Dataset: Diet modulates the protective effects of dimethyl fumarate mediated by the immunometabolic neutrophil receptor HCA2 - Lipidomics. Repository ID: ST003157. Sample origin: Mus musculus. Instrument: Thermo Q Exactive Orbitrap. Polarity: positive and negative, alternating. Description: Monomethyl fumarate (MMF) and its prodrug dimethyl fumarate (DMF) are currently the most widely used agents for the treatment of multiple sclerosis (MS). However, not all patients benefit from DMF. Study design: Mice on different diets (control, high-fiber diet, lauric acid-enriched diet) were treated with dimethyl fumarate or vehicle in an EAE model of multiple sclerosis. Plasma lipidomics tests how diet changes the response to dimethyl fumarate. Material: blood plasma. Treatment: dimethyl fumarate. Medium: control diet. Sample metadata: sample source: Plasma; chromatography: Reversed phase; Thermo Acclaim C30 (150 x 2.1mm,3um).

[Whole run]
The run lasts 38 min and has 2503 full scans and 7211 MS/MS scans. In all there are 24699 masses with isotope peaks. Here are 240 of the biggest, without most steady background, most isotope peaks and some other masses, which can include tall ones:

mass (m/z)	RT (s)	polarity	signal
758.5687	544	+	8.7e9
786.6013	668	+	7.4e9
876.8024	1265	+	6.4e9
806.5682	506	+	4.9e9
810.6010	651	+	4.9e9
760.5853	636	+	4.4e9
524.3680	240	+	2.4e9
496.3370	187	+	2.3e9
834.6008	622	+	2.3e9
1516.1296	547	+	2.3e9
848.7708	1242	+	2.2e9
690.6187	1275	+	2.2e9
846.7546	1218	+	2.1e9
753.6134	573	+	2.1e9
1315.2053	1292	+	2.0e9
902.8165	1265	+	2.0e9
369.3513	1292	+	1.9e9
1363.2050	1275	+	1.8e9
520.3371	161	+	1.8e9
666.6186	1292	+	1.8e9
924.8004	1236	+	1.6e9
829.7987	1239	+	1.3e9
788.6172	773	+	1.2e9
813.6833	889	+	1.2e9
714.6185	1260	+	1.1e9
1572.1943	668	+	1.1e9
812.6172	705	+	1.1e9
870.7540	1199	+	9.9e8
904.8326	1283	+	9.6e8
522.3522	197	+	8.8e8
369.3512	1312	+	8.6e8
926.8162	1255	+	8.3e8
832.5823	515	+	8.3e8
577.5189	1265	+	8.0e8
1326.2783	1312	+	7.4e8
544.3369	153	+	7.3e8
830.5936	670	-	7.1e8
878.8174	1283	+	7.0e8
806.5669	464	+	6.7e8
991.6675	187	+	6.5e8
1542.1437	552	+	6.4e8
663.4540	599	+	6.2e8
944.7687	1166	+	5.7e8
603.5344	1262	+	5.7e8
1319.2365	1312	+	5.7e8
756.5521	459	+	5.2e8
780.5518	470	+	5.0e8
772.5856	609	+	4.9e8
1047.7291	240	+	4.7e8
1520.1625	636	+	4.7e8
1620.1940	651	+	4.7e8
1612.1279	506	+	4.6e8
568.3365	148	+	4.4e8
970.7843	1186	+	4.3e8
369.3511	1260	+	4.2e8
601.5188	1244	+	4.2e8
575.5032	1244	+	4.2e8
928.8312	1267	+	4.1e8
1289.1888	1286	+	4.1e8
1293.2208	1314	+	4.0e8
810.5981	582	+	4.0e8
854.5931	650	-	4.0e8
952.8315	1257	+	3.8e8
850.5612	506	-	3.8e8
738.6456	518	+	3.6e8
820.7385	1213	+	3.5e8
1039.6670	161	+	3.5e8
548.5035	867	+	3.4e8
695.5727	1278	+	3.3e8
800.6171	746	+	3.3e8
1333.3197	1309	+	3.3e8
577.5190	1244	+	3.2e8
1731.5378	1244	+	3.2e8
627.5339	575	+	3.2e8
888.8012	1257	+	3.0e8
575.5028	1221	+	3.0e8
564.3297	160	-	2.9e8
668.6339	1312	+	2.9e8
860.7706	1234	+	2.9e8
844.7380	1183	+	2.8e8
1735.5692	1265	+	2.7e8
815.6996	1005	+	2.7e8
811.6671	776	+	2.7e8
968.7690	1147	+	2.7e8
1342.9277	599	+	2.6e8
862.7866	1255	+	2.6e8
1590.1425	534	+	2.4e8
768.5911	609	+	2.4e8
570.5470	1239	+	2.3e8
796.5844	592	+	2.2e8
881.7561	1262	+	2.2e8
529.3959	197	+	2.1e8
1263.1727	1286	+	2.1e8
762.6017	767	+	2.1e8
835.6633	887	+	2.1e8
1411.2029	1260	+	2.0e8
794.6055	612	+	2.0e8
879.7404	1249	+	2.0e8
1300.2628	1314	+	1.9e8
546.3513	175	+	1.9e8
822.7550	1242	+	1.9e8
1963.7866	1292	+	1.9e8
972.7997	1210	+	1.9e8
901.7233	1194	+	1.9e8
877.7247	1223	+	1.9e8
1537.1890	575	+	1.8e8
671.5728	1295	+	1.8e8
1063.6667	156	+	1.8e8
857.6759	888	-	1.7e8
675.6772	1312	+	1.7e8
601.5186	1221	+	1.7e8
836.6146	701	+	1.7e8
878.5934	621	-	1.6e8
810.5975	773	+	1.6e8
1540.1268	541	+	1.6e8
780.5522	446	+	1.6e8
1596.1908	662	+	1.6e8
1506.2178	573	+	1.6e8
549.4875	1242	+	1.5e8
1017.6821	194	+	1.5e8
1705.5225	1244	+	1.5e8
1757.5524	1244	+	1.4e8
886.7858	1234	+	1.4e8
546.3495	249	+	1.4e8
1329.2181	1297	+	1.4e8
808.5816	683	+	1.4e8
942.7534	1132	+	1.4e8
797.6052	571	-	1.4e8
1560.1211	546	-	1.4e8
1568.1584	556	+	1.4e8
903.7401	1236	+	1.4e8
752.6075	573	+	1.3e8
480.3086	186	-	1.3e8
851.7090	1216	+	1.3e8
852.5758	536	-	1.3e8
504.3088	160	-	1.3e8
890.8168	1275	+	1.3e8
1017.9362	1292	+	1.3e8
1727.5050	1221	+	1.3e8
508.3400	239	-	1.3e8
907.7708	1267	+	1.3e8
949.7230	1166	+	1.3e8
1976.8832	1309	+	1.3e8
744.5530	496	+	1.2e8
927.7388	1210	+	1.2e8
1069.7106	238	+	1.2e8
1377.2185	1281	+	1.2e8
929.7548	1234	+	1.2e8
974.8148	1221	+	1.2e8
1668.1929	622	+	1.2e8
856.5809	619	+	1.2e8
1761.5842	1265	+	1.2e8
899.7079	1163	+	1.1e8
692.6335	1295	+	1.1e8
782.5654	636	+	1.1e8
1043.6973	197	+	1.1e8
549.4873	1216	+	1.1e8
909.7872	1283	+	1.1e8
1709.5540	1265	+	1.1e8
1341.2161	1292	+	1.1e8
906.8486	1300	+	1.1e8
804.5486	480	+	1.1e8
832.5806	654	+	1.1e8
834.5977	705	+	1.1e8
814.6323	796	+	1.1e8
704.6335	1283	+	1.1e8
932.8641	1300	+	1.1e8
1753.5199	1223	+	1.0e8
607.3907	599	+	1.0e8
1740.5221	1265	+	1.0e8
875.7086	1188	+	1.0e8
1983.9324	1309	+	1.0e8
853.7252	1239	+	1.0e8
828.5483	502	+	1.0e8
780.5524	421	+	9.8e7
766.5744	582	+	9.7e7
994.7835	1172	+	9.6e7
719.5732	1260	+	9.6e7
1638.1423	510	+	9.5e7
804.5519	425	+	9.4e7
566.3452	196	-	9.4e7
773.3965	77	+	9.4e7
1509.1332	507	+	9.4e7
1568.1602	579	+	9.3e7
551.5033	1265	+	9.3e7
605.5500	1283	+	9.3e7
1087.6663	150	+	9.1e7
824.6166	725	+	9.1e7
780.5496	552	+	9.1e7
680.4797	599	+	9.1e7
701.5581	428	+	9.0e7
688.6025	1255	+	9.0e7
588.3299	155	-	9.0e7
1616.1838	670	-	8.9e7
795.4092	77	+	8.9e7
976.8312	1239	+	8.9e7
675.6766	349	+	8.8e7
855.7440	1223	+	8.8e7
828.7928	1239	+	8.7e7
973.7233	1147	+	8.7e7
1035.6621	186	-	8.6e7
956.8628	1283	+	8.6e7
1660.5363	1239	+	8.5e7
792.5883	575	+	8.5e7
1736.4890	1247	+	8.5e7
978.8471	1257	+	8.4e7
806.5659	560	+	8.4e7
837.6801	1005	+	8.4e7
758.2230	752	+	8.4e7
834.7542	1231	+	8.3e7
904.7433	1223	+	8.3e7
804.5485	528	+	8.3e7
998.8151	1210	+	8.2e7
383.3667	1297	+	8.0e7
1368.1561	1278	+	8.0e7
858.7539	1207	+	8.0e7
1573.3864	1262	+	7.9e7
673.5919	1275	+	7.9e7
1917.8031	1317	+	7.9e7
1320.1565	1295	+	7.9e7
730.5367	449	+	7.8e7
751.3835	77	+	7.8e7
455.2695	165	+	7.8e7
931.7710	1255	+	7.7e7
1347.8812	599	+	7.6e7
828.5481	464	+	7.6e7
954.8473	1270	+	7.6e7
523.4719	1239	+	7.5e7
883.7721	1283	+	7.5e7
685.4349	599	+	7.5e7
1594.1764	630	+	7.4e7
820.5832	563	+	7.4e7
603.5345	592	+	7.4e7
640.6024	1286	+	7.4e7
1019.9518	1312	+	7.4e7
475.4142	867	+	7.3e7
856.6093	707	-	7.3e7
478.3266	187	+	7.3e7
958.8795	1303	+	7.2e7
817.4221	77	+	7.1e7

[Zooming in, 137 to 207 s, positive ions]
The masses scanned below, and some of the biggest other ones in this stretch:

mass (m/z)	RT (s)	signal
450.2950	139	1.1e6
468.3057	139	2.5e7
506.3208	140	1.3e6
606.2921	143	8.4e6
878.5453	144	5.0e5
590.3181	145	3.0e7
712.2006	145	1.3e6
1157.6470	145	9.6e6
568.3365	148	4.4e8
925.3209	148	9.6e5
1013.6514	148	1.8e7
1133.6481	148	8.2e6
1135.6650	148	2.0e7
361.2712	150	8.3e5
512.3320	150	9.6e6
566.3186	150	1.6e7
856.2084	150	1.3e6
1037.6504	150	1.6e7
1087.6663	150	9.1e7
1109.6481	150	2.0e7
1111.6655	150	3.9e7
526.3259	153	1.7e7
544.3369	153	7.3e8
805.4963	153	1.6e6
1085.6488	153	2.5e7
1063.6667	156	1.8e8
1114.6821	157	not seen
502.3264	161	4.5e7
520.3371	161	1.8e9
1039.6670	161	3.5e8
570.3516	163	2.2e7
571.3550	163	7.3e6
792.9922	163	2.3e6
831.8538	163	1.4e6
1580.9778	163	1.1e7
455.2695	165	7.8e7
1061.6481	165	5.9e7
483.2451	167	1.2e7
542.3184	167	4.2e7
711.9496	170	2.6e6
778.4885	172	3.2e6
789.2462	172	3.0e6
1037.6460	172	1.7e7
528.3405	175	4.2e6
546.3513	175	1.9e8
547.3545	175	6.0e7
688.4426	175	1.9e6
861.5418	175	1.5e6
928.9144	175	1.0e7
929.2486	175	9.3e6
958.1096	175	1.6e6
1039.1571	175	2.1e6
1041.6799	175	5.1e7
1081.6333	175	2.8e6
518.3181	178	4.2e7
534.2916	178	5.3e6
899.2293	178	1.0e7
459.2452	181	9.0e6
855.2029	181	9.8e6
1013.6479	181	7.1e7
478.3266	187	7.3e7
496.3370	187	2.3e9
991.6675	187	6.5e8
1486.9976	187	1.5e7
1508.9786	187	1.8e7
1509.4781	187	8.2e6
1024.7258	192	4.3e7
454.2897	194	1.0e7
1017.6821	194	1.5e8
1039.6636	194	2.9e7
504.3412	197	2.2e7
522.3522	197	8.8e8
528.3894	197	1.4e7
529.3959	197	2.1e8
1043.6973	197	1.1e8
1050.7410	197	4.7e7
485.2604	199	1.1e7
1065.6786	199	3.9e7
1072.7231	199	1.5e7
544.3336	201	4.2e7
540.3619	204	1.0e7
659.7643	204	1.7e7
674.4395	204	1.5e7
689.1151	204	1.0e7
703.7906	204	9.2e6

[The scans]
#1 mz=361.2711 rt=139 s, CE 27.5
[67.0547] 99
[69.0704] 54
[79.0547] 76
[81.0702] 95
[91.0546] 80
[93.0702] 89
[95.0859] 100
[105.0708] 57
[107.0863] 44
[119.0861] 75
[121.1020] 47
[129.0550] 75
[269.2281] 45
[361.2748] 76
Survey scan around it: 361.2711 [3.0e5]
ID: Ion formula C23H37O3+; adduct and structure open. Estimated probability 1.00.
Annotated peaks: 361.2748 C23H37O3+ (precursor); 269.2281 C20H29+ (C3H8O3 lost); 129.0550 C6H9O3+; 121.1020 C9H13+; 119.0861 C9H11+; 107.0863 C8H11+; 105.0708 C8H9+; 95.0859 C7H11+; 93.0702 C7H9+; 91.0546 C7H7+; 81.0702 C6H9+; 79.0547 C6H7+; 69.0704 C5H9+; 67.0547 C5H7+

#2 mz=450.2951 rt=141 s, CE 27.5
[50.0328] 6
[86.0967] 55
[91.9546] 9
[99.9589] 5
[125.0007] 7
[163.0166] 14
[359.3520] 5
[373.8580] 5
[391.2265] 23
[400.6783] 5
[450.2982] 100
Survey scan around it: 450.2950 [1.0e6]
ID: Ion formula C22H45NO6P+; adduct and structure open. Estimated probability 0.98. Likely class: Glycerophospholipids.
Annotated peaks: 450.2982 C22H45NO6P+ (precursor); 391.2265 C19H36O6P+ (C3H9N lost); 163.0166 C5H8O4P+; 125.0007 C2H6O4P+; 86.0967 C5H12N+

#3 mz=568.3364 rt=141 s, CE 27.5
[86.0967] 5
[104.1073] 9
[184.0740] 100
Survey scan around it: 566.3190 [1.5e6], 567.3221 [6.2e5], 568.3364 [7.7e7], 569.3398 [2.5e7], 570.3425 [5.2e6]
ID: [M+H]+ of LPC 22:6, C30H50NO7P (rule-based lipid annotation).
Annotated peaks: 184.0740 C5H15NO4P+; 104.1073 C5H14NO+; 86.0967 C5H12N+

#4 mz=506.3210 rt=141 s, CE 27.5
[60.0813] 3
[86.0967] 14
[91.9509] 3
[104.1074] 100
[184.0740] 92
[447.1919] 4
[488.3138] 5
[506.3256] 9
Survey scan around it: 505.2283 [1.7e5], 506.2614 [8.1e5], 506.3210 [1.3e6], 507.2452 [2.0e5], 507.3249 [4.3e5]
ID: Lipid: LPC 17:2 (C25H48NO7P, [M+H]+).
Annotated peaks: 506.3256 C25H49NO7P+ (precursor); 488.3138 C25H47NO6P+ (H2O lost); 184.0740 C5H15NO4P+; 104.1074 C5H14NO+; 86.0967 C5H12N+

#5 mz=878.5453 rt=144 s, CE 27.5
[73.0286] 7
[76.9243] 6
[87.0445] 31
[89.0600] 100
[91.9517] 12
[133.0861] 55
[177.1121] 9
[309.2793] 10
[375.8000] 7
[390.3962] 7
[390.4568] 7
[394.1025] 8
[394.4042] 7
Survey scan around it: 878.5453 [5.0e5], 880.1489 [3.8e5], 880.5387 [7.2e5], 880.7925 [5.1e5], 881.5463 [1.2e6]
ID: Low-mass fragments fit 89.0600 C4H9O2+, 87.0445 C4H7O2+, 73.0286 C3H5O2+. Possible markers: 89.0600 (polyethylene glycol unit).

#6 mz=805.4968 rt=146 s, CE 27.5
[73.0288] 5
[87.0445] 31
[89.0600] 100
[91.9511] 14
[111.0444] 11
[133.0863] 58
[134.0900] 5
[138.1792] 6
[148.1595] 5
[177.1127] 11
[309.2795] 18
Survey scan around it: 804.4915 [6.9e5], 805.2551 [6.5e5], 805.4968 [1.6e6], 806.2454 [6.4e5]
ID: Low-mass fragments fit 89.0600 C4H9O2+, 87.0445 C4H7O2+, 73.0288 C3H5O2+. Possible markers: 89.0600 (polyethylene glycol unit).

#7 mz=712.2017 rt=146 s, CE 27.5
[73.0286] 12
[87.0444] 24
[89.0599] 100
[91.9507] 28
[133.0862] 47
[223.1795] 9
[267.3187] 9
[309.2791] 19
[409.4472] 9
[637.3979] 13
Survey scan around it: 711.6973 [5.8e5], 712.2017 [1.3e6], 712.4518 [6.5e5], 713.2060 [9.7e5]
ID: Low-mass fragments fit 89.0599 C4H9O2+, 87.0444 C4H7O2+, 73.0286 C3H5O2+. Possible markers: 89.0599 (polyethylene glycol unit).

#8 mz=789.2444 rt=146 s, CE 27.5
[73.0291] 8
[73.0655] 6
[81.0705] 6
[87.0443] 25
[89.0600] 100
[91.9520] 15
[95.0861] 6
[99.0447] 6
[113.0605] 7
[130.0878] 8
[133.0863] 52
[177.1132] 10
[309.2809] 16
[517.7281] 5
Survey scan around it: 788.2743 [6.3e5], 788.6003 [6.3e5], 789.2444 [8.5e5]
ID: Low-mass fragments fit 130.0878 C6H12NO2+, 95.0861 C7H11+, 89.0600 C4H9O2+, 87.0443 C4H7O2+, 81.0705 C6H9+, 73.0291 C3H5O2+. Possible markers: 89.0600 (polyethylene glycol unit).

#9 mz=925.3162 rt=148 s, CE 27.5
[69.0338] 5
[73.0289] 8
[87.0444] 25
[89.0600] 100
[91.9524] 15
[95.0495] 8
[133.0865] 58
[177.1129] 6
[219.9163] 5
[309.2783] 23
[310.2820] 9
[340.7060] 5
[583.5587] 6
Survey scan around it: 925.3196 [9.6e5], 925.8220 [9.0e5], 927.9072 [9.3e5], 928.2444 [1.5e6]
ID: Low-mass fragments fit 89.0600 C4H9O2+, 87.0444 C4H7O2+, 73.0289 C3H5O2+. Possible markers: 89.0600 (polyethylene glycol unit).

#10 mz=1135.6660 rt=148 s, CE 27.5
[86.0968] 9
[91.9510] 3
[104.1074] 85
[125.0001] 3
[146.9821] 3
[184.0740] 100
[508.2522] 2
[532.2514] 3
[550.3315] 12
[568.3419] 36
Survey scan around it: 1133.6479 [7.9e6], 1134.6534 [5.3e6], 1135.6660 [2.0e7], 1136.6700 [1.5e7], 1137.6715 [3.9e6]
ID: Appears at about the same time as scan 3, and the two masses fit one molecule, C30H50NO7P, as [M+H]+ there and [2M+H]+ here. That would make the ion C60H101N2O14P2+.
Annotated peaks: 184.0740 C5H15NO4P+; 104.1074 C5H14NO+; 86.0968 C5H12N+

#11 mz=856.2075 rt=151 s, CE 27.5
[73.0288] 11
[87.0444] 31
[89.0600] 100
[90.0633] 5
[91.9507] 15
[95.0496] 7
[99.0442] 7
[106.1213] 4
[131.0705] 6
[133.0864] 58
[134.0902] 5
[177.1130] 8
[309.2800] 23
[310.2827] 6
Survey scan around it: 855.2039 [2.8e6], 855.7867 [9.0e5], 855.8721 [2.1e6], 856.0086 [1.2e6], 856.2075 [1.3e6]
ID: Low-mass fragments fit 89.0600 C4H9O2+, 87.0444 C4H7O2+, 73.0288 C3H5O2+. Possible markers: 89.0600 (polyethylene glycol unit). The spectrum may be mixed.

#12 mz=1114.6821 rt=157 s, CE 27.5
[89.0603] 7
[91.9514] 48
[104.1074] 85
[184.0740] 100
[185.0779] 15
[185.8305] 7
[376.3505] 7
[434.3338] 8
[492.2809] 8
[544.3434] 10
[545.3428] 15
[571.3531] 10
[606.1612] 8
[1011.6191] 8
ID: Low-mass fragments fit 104.1074 C5H14NO+, 89.0603 C4H9O2+. Possible markers: 104.1074 (choline).

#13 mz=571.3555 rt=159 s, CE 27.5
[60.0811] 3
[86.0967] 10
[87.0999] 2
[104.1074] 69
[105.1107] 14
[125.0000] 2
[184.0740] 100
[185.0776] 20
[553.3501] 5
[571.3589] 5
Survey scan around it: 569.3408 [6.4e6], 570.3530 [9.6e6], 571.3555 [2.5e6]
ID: Low-mass fragments fit 104.1074 C5H14NO+, 86.0967 C5H12N+. Possible markers: 104.1074 (choline).

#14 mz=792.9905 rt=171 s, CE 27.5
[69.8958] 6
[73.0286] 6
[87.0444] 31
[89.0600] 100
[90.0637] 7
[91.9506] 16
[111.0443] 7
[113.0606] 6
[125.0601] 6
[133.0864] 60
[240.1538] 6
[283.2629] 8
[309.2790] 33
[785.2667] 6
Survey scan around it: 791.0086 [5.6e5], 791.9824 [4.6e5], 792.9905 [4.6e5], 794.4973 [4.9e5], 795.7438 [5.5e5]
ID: Low-mass fragments fit 89.0600 C4H9O2+, 87.0444 C4H7O2+, 73.0286 C3H5O2+. Possible markers: 89.0600 (polyethylene glycol unit).

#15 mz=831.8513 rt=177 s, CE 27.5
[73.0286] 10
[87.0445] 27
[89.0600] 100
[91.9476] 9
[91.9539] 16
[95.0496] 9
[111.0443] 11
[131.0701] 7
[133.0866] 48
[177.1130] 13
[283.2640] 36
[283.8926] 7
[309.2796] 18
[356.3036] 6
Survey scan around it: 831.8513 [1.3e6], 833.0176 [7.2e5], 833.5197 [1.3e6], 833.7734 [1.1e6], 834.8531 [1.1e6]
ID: Low-mass fragments fit 89.0600 C4H9O2+, 87.0445 C4H7O2+, 73.0286 C3H5O2+. Possible markers: 89.0600 (polyethylene glycol unit).

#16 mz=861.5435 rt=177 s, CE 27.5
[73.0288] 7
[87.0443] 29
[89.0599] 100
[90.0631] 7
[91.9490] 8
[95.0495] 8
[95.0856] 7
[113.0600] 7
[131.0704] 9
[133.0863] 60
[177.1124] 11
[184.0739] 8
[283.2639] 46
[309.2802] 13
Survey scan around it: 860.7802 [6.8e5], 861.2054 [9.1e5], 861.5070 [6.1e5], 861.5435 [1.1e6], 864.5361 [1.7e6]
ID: Tentative composition C45H82O13P+. The call may need more than this one scan. Estimated probability 0.64. The spectrum may be mixed.
Annotated peaks: 309.2802 C20H37O2+; 283.2639 C18H35O2+; 131.0704 C6H11O3+; 113.0600 C6H9O2+; 95.0856 C7H11+; 95.0495 C6H7O+; 87.0443 C4H7O2+; 73.0288 C3H5O2+

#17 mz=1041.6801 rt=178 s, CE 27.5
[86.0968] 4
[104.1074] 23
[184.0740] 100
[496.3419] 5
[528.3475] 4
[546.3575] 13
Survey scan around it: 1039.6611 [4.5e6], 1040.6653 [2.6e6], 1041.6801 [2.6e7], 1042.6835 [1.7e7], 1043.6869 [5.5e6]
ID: Tentative composition C52H101N2O14P2+. The selected precursor is its M+2 isotope peak. Estimated probability 0.68.

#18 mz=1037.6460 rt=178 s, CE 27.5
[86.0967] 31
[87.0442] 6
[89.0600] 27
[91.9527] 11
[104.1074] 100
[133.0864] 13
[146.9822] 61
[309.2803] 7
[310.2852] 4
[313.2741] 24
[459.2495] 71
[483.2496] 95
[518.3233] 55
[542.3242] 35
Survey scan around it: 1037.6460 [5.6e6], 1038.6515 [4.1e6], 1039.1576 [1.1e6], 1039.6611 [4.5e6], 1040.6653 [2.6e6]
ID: Low-mass fragments fit 104.1074 C5H14NO+, 89.0600 C4H9O2+, 87.0442 C4H7O2+, 86.0967 C5H12N+. Possible markers: 104.1074 (choline), 89.0600 (polyethylene glycol unit), 86.0967 (leucine or isoleucine immonium).

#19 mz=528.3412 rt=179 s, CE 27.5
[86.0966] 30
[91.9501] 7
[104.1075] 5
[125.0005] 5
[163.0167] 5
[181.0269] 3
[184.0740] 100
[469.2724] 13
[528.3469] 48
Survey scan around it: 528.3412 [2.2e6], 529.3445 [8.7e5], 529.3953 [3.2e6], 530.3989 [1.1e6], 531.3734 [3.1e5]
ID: Precursor loses C3H9N to 469.2724. Low-mass fragments fit 104.1075 C5H14NO+, 86.0966 C5H12N+. Tentative formulas, best first: C26H52NNaO6P+, score 0.37.

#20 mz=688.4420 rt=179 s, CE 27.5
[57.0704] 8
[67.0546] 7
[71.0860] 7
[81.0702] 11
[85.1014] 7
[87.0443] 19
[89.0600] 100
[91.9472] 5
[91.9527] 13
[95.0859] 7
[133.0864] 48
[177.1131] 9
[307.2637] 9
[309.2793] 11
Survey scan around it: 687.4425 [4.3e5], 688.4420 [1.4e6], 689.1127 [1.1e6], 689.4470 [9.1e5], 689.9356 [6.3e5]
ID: Low-mass fragments fit 95.0859 C7H11+, 89.0600 C4H9O2+, 87.0443 C4H7O2+, 85.1014 C6H13+, 81.0702 C6H9+, 71.0860 C5H11+, 67.0546 C5H7+, 57.0704 C4H9+. Possible markers: 89.0600 (polyethylene glycol unit). Tentative formulas, best first: C32H66NO14+, score 0.25; C39H62NO9+, score 0.13.

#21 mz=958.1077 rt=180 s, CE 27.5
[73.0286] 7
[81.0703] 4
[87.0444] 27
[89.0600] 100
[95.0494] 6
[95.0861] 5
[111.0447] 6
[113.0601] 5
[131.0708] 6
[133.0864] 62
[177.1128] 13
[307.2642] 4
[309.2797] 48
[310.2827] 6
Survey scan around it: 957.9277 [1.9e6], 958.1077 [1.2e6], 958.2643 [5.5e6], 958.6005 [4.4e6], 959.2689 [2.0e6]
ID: Low-mass fragments fit 89.0600 C4H9O2+, 87.0444 C4H7O2+, 73.0286 C3H5O2+. Possible markers: 89.0600 (polyethylene glycol unit). The spectrum may be mixed.

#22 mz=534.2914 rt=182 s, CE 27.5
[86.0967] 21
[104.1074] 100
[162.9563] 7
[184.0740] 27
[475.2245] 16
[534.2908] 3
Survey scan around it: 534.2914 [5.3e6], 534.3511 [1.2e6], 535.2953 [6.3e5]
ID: Low-mass fragments fit 104.1074 C5H14NO+, 86.0967 C5H12N+. Possible markers: 104.1074 (choline). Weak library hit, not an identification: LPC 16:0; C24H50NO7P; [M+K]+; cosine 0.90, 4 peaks.

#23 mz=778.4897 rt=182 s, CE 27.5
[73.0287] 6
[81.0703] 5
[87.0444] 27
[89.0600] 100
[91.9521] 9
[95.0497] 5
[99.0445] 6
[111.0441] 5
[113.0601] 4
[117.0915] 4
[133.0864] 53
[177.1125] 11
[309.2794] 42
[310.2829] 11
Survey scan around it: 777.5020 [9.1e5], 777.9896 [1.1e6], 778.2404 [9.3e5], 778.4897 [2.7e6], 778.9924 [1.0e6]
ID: Low-mass fragments fit 89.0600 C4H9O2+, 87.0444 C4H7O2+, 81.0703 C6H9+, 73.0287 C3H5O2+. Possible markers: 89.0600 (polyethylene glycol unit).

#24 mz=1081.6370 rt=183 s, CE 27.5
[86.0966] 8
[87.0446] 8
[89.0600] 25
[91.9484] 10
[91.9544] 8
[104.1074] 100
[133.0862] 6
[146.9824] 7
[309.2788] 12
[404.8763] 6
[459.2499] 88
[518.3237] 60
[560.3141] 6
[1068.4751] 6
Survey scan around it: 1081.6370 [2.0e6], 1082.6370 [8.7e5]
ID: Low-mass fragments fit 104.1074 C5H14NO+, 89.0600 C4H9O2+, 87.0446 C4H7O2+, 86.0966 C5H12N+. Possible markers: 104.1074 (choline), 89.0600 (polyethylene glycol unit).

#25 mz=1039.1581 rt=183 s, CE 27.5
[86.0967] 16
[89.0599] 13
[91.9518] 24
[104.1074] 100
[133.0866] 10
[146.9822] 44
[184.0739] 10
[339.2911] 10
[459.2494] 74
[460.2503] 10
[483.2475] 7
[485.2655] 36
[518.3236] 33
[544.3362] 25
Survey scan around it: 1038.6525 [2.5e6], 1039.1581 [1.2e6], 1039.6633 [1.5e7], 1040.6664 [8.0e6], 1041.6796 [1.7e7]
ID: Low-mass fragments fit 104.1074 C5H14NO+, 89.0599 C4H9O2+, 86.0967 C5H12N+. Possible markers: 104.1074 (choline).

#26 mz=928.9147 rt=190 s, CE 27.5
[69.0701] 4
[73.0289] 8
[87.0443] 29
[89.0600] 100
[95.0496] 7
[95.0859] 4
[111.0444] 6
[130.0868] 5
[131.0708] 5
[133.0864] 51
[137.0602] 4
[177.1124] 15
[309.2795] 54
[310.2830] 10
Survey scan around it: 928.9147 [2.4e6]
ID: Low-mass fragments fit 89.0600 C4H9O2+, 87.0443 C4H7O2+, 73.0289 C3H5O2+. Possible markers: 89.0600 (polyethylene glycol unit).

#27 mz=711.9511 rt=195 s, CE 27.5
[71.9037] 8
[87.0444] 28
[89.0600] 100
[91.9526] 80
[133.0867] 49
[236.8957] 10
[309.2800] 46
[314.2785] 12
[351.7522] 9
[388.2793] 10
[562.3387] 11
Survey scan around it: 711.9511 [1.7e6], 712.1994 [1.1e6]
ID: Low-mass fragments fit 89.0600 C4H9O2+, 87.0444 C4H7O2+. Possible markers: 89.0600 (polyethylene glycol unit).

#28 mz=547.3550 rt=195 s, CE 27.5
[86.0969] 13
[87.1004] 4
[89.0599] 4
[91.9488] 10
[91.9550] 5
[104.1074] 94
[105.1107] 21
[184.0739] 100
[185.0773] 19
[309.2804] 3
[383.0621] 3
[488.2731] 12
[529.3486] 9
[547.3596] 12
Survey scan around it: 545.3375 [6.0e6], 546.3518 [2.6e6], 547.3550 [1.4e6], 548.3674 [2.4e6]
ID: A weak lead: LPC 20:3, C28H52NO7P, [M+H]+. The selected precursor is its M+1 isotope peak. Estimated probability 0.54.

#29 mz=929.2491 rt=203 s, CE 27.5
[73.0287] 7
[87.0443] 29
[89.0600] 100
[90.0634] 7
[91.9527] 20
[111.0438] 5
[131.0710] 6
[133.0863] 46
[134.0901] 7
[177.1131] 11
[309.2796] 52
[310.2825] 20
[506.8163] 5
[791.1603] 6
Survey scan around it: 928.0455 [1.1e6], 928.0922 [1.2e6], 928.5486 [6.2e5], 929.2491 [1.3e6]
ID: Low-mass fragments fit 89.0600 C4H9O2+, 87.0443 C4H7O2+, 73.0287 C3H5O2+. Possible markers: 89.0600 (polyethylene glycol unit).

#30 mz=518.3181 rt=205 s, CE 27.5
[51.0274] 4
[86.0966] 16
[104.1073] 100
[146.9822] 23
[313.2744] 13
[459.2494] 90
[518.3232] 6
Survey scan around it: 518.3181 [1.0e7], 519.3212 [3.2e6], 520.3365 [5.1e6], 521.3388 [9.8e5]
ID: Lipid LPC 16:0 (C24H50NO7P, [M+Na]+), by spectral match. Branching and the place of the chain on the backbone are not determined.
Annotated peaks: 518.3232 C24H50NNaO7P+ (precursor); 459.2494 C21H41NaO7P+ (C3H9N lost); 313.2744 C19H37O3+; 146.9822 C2H5NaO4P+; 104.1073 C5H14NO+; 86.0966 C5H12N+

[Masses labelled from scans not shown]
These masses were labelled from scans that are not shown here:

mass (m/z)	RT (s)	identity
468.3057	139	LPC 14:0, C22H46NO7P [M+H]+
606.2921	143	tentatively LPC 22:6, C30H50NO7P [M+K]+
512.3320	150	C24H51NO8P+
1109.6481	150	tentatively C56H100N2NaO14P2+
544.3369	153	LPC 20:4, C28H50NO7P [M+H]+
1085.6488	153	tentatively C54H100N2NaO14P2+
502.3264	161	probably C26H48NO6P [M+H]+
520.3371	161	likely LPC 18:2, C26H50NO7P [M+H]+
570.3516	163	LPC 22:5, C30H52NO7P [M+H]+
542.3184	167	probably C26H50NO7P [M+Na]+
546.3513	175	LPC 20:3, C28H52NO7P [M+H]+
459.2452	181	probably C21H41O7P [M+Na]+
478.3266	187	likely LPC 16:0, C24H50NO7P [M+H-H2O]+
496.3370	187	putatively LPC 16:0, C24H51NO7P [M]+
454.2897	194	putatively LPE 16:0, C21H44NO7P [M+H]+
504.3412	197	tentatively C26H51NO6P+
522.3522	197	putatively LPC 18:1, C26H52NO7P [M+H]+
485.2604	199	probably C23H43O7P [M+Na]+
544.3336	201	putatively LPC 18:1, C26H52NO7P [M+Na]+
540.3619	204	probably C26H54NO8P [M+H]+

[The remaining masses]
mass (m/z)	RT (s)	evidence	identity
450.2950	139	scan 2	C22H45NO6P+
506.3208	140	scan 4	LPC 17:2, C25H48NO7P [M+H]+
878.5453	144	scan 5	no label
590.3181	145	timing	probably [M+Na]+ of the molecule that gives 568.3365 (LPC 22:6)
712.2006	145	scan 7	no label
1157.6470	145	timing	probably [2M+Na]+ of the molecule that gives 606.2921 (tentatively LPC 22:6)
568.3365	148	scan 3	LPC 22:6, C30H50NO7P [M+H]+
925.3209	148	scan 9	no label
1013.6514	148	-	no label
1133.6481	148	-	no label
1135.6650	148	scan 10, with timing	probably [2M+H]+ of the molecule that gives 568.3365 (LPC 22:6)
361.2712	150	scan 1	C23H37O3+
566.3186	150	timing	probably [M+Na]+ of the molecule that gives 544.3369 (LPC 20:4)
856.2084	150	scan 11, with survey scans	probably an isotope peak of 855.2032
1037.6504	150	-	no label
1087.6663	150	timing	probably [2M+H]+ of the molecule that gives 544.3369 (LPC 20:4)
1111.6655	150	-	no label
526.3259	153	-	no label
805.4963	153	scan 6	no label
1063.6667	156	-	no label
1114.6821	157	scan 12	no label
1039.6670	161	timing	probably [2M+H]+ of the molecule that gives 520.3371 (likely LPC 18:2)
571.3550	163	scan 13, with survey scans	probably an isotope peak of 570.3516
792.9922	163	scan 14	no label
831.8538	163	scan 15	no label
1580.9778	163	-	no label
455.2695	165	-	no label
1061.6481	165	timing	probably [2M+Na]+ of the molecule that gives 520.3371 (likely LPC 18:2)
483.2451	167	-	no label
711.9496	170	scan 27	no label
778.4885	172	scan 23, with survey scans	probably an isotope peak of 777.9883
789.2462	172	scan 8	no label
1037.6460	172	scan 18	no label
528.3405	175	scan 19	no label
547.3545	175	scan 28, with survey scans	probably an isotope peak of 546.3513
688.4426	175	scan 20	no label
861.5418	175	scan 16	tentatively C45H82O13P+ (the spectrum may be mixed)
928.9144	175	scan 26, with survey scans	probably an isotope peak of 928.5801
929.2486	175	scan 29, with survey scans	probably an isotope peak of 928.5801
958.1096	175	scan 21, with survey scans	probably an isotope peak of 957.6062
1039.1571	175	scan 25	no label
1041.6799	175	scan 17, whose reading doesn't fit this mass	no label
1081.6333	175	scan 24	no label
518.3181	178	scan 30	putatively LPC 16:0, C24H50NO7P [M+Na]+
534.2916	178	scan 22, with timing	probably [M+K]+ of the molecule that gives 518.3181 (putatively LPC 16:0)
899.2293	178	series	probably a PEG-type polymer or detergent, one of a series with steps of C2H4O
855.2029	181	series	probably a PEG-type polymer or detergent, one of a series with steps of C2H4O
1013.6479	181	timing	probably [2M+Na]+ of the molecule that gives 518.3181 (putatively LPC 16:0)
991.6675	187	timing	probably [2M+H]+ of the molecule that gives 478.3266 (likely LPC 16:0)
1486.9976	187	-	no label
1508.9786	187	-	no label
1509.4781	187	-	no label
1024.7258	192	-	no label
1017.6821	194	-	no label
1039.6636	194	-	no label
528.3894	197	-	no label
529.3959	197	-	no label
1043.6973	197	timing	probably [2M+H]+ of the molecule that gives 522.3522 (putatively LPC 18:1)
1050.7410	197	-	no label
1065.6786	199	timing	probably [2M+Na]+ of the molecule that gives 522.3522 (putatively LPC 18:1)
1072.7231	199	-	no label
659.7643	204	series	probably a PEG-type polymer or detergent, one of a series with steps of C2H4O
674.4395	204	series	probably a PEG-type polymer or detergent, one of a series with steps of C2H4O
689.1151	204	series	probably a PEG-type polymer or detergent, one of a series with steps of C2H4O
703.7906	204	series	probably a PEG-type polymer or detergent, one of a series with steps of C2H4O

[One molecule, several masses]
- At 143 s, 2 masses probably come from one molecule, tentatively LPC 22:6 (C30H50NO7P): 606.2921 [M+K]+ and 1157.6470 [2M+Na]+.
- At 148 s, 3 masses probably come from one molecule, LPC 22:6 (C30H50NO7P): 568.3365 [M+H]+, 590.3181 [M+Na]+ and 1135.6650 [2M+H]+.
- At 153 s, 3 masses probably come from one molecule, LPC 20:4 (C28H50NO7P): 544.3369 [M+H]+, 566.3186 [M+Na]+ and 1087.6663 [2M+H]+.
- At 161 s, 3 masses probably come from one molecule, likely LPC 18:2 (C26H50NO7P): 520.3371 [M+H]+, 1039.6670 [2M+H]+ and 1061.6481 [2M+Na]+.
- At 178 s, 3 masses probably come from one molecule, putatively LPC 16:0 (C24H50NO7P): 518.3181 [M+Na]+, 534.2916 [M+K]+ and 1013.6479 [2M+Na]+.
- At 187 s, 2 masses probably come from one molecule, likely LPC 16:0 (C24H50NO7P): 478.3266 [M+H-H2O]+ and 991.6675 [2M+H]+.
- At 197 s, 3 masses probably come from one molecule, putatively LPC 18:1 (C26H52NO7P): 522.3522 [M+H]+, 1043.6973 [2M+H]+ and 1065.6786 [2M+Na]+.